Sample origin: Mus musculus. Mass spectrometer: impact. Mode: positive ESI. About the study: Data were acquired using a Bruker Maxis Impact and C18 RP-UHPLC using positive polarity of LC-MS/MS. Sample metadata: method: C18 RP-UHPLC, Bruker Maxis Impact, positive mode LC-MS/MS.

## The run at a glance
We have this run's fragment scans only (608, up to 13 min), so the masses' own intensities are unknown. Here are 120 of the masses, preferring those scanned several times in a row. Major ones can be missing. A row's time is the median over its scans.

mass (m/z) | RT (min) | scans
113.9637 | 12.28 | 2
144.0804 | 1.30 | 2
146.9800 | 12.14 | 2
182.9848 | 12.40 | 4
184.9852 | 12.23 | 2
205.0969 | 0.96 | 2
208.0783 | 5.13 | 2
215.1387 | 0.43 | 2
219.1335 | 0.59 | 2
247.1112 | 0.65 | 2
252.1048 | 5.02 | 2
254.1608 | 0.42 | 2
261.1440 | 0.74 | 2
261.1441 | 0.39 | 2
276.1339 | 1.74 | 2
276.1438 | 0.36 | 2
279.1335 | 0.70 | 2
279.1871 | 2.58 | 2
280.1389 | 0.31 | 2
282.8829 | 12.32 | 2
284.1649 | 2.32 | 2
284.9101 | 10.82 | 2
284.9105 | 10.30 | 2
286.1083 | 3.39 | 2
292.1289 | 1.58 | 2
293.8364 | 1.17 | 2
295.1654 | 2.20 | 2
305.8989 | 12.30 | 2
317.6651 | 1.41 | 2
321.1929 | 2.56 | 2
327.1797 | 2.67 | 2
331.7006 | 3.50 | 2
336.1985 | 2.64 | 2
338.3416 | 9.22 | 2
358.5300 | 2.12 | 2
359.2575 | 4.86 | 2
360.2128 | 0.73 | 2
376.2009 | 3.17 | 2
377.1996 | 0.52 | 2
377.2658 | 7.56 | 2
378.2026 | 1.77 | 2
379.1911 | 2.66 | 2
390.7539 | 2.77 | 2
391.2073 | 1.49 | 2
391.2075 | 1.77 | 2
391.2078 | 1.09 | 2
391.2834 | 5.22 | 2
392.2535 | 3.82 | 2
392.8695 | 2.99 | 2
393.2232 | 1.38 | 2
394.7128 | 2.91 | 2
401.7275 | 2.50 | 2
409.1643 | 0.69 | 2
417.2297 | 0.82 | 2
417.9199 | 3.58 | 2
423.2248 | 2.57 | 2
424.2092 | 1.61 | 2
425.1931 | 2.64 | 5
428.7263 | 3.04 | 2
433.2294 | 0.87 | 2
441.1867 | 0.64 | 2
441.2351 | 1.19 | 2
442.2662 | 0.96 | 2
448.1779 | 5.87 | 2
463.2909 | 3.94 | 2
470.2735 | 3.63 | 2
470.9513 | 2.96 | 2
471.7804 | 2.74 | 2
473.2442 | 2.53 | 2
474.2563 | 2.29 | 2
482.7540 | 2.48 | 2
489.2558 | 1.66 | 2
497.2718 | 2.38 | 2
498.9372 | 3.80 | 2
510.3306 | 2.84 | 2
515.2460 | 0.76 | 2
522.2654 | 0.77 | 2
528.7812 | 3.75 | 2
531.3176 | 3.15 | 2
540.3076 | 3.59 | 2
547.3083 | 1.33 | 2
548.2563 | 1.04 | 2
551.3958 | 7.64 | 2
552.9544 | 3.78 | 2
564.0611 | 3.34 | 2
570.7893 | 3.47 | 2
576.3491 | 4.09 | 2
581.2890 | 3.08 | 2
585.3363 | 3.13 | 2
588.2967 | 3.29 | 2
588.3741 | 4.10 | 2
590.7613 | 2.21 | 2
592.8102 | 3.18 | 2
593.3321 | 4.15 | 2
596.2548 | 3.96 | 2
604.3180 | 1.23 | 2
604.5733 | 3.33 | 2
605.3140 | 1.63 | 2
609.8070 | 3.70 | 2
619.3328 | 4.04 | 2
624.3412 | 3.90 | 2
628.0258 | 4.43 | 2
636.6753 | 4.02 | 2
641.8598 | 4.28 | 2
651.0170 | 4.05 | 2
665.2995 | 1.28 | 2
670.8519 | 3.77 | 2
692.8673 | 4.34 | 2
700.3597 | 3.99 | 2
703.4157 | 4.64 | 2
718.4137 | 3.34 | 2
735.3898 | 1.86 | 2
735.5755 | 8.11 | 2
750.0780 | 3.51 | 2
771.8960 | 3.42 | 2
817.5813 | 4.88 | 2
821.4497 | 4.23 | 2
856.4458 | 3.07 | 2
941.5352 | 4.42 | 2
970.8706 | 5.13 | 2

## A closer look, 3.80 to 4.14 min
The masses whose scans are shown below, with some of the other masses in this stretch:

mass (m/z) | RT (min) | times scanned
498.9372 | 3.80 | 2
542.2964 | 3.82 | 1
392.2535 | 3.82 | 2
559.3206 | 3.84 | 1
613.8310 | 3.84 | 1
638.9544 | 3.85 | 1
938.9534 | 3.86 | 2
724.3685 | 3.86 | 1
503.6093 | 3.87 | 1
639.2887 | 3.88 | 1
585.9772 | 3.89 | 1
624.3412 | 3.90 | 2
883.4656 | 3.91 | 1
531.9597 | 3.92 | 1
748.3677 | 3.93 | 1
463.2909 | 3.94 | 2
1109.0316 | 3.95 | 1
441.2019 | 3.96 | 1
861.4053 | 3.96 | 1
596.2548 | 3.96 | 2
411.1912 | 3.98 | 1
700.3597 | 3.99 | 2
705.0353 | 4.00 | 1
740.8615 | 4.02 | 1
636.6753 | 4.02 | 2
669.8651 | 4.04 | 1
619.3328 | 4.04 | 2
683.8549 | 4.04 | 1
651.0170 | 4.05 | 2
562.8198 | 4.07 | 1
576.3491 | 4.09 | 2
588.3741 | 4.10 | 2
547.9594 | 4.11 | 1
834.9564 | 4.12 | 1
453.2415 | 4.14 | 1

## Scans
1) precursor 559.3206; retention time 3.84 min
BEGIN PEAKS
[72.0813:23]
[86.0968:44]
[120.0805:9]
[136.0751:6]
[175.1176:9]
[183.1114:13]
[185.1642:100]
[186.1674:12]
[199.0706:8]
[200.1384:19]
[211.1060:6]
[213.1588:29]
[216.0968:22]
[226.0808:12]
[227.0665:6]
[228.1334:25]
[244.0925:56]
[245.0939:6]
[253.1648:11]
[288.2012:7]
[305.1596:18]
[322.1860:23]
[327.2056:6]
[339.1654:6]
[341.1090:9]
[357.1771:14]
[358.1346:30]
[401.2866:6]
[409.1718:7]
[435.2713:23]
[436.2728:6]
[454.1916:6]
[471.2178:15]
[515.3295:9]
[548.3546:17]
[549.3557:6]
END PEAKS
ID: By mass alone: 120.0805 C8H10N+, 86.0968 C5H12N+, 72.0813 C4H10N+.

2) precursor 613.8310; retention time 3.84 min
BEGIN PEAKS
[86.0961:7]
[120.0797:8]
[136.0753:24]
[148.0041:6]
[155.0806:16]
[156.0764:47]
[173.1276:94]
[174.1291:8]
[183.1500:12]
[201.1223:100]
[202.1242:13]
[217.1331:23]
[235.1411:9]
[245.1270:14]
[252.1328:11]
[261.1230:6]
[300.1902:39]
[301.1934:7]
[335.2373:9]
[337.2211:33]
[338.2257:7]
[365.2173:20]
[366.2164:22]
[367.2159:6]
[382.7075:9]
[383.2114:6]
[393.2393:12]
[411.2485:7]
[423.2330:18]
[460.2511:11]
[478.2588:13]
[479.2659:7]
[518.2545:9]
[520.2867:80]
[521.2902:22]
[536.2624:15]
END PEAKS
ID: By mass alone: 156.0764 C6H10N3O2+, 120.0797 C8H10N+, 86.0961 C5H12N+.

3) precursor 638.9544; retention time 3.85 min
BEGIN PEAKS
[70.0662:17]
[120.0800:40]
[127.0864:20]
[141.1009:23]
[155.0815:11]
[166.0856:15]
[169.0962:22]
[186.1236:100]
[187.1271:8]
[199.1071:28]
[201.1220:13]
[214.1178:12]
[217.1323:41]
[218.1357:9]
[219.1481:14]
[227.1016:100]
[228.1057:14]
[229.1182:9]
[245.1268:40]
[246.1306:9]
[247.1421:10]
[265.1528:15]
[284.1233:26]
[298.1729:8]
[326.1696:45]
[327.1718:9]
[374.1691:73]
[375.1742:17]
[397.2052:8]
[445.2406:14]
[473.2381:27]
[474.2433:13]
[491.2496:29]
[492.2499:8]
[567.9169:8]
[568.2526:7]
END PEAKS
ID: By mass alone: 127.0864 C6H11N2O+, 120.0800 C8H10N+.

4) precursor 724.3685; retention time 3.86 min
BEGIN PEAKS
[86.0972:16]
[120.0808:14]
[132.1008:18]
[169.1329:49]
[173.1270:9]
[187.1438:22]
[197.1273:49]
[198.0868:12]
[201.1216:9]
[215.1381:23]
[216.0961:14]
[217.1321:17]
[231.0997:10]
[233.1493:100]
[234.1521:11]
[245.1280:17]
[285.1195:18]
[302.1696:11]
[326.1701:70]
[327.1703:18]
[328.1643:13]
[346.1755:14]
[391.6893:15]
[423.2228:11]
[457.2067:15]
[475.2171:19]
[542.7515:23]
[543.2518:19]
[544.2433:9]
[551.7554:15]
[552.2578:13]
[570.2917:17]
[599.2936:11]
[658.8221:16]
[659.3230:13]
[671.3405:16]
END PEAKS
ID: By mass alone: 120.0808 C8H10N+.

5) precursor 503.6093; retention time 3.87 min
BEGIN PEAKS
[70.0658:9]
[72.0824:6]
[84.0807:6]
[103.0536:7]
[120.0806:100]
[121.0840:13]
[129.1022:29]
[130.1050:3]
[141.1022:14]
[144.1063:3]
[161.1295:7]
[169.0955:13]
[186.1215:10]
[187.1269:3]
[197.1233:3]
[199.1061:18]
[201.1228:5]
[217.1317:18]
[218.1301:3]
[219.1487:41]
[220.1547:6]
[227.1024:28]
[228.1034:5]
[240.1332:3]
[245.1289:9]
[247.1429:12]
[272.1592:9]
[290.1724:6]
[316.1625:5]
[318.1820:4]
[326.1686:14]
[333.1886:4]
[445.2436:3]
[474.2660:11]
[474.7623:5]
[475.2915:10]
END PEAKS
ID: By mass alone: 141.1022 C7H13N2O+, 129.1022 C6H13N2O+, 120.0806 C8H10N+, 103.0536 C8H7+, 84.0807 C5H10N+.

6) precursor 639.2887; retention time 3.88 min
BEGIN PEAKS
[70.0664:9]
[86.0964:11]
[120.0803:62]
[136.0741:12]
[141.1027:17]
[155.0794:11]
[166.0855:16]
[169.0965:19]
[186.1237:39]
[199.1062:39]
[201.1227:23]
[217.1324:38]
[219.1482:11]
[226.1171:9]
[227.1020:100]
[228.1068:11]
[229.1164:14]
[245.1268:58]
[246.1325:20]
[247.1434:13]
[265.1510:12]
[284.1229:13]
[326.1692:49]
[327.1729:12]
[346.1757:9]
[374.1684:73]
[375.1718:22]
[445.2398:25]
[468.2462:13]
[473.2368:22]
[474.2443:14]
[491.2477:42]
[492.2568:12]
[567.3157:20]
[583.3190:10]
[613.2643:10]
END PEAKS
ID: By mass alone: 141.1027 C7H13N2O+, 120.0803 C8H10N+, 86.0964 C5H12N+.

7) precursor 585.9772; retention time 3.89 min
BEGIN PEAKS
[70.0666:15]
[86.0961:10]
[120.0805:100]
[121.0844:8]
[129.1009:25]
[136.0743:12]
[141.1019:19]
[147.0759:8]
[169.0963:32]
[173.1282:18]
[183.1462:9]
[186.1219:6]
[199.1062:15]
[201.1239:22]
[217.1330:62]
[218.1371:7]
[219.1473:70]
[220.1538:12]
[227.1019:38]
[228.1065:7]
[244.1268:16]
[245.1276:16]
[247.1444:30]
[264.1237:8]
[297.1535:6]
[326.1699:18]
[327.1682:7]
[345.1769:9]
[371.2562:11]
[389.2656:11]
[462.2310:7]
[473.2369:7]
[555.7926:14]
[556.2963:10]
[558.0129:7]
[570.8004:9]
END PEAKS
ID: By mass alone: 173.1282 C8H17N2O2+, 147.0759 C5H11N2O3+, 141.1019 C7H13N2O+, 120.0805 C8H10N+, 86.0961 C5H12N+.

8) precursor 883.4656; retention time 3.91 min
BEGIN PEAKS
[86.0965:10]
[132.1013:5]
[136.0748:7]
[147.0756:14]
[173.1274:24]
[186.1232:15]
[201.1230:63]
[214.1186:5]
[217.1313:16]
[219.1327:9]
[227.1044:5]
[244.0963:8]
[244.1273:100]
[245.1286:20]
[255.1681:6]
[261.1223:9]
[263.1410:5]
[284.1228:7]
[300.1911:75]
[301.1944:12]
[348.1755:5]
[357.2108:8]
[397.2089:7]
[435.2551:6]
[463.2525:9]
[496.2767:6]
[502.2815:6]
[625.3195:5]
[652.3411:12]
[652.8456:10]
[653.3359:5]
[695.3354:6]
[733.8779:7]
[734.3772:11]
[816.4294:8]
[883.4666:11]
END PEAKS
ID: By mass alone: 147.0756 C5H11N2O3+, 86.0965 C5H12N+.

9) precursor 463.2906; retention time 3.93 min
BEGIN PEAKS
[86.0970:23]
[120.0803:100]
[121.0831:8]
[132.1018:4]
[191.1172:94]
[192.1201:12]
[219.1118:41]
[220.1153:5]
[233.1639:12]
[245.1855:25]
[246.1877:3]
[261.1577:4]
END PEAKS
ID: Likely formula C24H38N4O5 ([M+H]+, ion C24H39N4O5+).
Peaks:
  245.1855 C12H25N2O3+
  233.1639 C14H21N2O+
  219.1118 C12H15N2O2+
  191.1172 C11H15N2O+
  120.0803 C8H10N+
  86.0970 C5H12N+
Structure candidates for C24H38N4O5 [M+H]+, most likely first:
  0.14 CC(C)CC(NC(=O)C(CC(C)C)NC(=O)C(Cc1ccccc1)NC(=O)C(C)N)C(=O)O (in silico)
  0.04 CCC(C)C(NC(=O)C(CC(C)C)NC(=O)C(Cc1ccccc1)NC(=O)C(C)N)C(=O)O (in silico)
  0.82 not listed

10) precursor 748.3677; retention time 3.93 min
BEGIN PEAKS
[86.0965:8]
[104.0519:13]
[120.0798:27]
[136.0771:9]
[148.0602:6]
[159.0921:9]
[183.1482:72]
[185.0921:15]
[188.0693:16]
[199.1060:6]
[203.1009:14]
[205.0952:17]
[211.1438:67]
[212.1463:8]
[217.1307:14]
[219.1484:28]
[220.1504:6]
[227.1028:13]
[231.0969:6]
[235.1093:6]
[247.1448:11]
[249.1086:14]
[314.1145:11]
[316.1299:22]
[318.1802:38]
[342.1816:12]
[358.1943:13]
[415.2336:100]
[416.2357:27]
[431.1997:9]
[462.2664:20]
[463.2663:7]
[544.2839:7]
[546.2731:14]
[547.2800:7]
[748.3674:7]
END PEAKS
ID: Best ion formula, uncertain: C35H54N7O9S+.
Peaks:
  748.3674 C35H54N7O9S+ (precursor)
  318.1802 C17H24N3O3+
  247.1448 C14H19N2O2+
  231.0969 C9H15N2O5+
  219.1484 C13H19N2O+
  211.1438 C11H19N2O2+
  205.0952 C9H11N5O+•
  185.0921 C8H13N2O3+
  183.1482 C10H19N2O+
  159.0921 C10H11N2+
  148.0602 C5H10NO4+
  120.0798 C8H10N+
  104.0519 C4H10NS+
  86.0965 C5H12N+

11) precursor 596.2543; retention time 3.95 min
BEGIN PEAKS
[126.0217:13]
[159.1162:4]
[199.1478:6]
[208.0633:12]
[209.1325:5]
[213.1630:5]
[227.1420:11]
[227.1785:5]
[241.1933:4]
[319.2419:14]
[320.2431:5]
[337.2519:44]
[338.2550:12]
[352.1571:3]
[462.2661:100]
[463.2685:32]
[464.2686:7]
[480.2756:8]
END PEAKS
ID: Ion formula C26H46NO10S2+; adduct and structure open.

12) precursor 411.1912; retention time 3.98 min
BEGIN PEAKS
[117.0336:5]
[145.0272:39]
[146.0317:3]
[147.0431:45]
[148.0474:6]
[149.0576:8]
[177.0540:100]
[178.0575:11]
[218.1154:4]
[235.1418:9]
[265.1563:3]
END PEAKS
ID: [M+H]+ of C23H26N2O5, probably COc1cc(C=CC(=O)NCCCCNC(=O)C=Cc2ccc(O)cc2)ccc1O. Likely class: Cinnamic acids and derivatives.
Peaks:
  177.0540 C10H9O3+ feruloyl acylium
  147.0431 C9H7O2+ coumaroyl acylium
  145.0272 C9H5O2+
  117.0336 C8H5O+
Structure candidates for C23H26N2O5 [M+H]+, most likely first:
  0.72 COc1cc(C=CC(=O)NCCCCNC(=O)C=Cc2ccc(O)cc2)ccc1O
  0.04 Coumaroyl feruloylputrescine, COc1cc(C=CC(=O)N(CCCCN)C(=O)C=Cc2ccc(O)cc2)ccc1O
  0.24 not listed

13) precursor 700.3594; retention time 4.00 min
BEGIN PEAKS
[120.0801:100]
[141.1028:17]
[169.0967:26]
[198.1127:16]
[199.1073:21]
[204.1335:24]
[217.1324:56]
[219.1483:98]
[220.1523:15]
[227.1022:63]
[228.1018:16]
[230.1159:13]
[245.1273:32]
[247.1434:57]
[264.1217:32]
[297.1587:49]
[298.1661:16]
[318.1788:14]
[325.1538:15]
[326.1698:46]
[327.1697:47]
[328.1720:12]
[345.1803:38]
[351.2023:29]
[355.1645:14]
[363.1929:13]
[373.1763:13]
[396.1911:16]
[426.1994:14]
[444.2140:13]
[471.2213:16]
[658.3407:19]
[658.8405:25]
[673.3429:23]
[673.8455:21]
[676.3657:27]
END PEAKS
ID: By mass alone: 141.1028 C7H13N2O+, 120.0801 C8H10N+.

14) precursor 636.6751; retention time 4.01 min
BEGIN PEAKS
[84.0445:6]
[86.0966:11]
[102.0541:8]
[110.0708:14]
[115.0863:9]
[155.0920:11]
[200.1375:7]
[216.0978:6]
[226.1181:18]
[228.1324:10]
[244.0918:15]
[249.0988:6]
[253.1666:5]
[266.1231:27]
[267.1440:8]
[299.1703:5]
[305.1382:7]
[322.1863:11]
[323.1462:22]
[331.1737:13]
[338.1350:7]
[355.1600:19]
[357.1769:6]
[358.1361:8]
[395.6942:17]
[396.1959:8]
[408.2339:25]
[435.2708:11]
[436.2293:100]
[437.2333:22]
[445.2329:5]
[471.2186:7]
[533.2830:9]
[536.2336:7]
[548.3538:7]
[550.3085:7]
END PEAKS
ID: By mass alone: 155.0920 C6H11N4O+, 115.0863 C5H11N2O+, 110.0708 C5H8N3+, 102.0541 C4H8NO2+, 86.0966 C5H12N+, 84.0445 C4H6NO+.

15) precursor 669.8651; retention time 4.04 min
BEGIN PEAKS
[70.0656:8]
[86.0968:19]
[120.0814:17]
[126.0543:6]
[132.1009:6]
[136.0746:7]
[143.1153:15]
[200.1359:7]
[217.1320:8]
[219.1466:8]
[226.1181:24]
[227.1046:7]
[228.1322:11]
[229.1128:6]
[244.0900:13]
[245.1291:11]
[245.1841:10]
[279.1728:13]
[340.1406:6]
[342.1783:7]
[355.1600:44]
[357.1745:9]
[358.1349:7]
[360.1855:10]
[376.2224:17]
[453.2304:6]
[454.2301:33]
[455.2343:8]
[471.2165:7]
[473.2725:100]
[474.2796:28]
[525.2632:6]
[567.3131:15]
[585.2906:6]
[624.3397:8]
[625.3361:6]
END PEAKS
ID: By mass alone: 120.0814 C8H10N+, 86.0968 C5H12N+, 70.0656 C4H8N+.

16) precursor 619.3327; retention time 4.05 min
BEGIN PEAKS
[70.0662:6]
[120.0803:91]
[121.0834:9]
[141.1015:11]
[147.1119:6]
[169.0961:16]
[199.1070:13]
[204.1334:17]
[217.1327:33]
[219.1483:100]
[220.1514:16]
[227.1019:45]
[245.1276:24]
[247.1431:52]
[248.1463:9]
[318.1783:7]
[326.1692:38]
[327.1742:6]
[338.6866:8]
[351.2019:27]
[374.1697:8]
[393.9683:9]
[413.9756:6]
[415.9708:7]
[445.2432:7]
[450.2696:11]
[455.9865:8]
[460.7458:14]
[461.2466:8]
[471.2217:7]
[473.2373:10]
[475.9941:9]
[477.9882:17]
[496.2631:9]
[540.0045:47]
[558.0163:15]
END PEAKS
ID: By mass alone: 147.1119 C6H15N2O2+, 120.0803 C8H10N+.

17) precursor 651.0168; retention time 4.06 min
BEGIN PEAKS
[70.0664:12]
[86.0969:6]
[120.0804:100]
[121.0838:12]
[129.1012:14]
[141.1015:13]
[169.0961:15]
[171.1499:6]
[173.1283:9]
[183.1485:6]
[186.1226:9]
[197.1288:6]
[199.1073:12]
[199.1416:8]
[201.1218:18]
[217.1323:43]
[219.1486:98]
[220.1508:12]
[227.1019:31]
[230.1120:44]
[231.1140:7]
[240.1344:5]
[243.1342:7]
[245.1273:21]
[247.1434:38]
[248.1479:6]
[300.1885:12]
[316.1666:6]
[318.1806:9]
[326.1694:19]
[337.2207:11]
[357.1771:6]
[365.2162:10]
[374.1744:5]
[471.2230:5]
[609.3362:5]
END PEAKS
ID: By mass alone: 173.1283 C8H17N2O2+, 120.0804 C8H10N+, 86.0969 C5H12N+.

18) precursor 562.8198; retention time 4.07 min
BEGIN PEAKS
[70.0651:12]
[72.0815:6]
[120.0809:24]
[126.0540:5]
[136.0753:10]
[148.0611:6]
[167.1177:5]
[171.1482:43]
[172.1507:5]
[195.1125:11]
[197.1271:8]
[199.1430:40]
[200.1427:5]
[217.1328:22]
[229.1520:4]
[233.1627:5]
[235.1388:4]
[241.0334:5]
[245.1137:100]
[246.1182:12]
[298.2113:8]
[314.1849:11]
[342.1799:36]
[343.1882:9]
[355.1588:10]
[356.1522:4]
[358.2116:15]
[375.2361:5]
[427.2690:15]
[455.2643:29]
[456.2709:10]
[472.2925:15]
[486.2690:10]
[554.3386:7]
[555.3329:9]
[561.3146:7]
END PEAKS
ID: By mass alone: 167.1177 C9H15N2O+, 120.0809 C8H10N+, 70.0651 C4H8N+.

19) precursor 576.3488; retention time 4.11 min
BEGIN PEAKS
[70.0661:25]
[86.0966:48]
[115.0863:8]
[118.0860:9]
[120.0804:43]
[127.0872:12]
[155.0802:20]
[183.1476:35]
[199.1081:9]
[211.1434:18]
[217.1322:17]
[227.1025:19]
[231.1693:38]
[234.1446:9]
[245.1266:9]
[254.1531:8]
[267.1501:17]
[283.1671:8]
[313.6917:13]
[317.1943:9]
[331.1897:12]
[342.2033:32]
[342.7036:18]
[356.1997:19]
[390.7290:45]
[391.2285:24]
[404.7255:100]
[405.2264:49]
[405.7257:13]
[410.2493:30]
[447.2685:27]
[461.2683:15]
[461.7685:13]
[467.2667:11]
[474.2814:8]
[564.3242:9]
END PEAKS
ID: Best ion formula, uncertain: C28H46N7O6+. The call may need more than this one scan.
Peaks:
  474.2814 C23H36N7O4+
  467.2667 C26H35N4O4+
  447.2685 C22H35N6O4+
  410.2493 C18H32N7O4+
  405.2264 C23H33O6+
  391.2285 C15H31N6O6+
  331.1897 C20H27O4+
  317.1943 C16H29O6+
  254.1531 C17H20NO+
  231.1693 C11H23N2O3+
  217.1322 C13H17N2O+
  211.1434 C11H19N2O2+
  199.1081 C9H15N2O3+
  127.0872 C6H11N2O+
  120.0804 C8H10N+
  118.0860 C5H12NO2+
  115.0863 C5H11N2O+
  86.0966 C5H12N+

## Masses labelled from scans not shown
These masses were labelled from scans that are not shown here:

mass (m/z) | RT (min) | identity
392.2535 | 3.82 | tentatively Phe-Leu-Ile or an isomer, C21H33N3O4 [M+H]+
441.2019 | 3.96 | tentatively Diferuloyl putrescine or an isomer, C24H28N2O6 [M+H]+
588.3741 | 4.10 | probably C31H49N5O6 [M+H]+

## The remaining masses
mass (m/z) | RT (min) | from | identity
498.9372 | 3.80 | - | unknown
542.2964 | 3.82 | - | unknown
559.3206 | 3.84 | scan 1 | unknown
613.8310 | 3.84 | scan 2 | unknown
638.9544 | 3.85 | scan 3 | unknown
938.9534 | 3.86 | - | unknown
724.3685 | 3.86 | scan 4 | unknown
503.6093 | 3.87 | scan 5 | unknown
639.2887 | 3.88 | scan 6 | unknown
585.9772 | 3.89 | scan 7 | unknown
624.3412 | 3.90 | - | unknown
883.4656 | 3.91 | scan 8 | unknown
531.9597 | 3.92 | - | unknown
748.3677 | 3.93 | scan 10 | tentatively C35H54N7O9S+
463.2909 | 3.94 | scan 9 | probably C24H38N4O5 [M+H]+
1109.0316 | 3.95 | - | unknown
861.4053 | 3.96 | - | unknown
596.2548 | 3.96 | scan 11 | probably C26H46NO10S2+
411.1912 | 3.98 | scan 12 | likely COc1cc(C=CC(=O)NCCCCNC(=O)C=Cc2ccc(O)cc2)ccc1O, C23H26N2O5 [M+H]+
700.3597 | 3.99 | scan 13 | unknown
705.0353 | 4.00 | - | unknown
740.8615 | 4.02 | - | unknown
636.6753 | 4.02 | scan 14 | unknown
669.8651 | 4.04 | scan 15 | unknown
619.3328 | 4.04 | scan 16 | unknown
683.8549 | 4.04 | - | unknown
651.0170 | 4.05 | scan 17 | unknown
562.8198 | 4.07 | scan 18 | unknown
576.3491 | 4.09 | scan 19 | tentatively C28H46N7O6+
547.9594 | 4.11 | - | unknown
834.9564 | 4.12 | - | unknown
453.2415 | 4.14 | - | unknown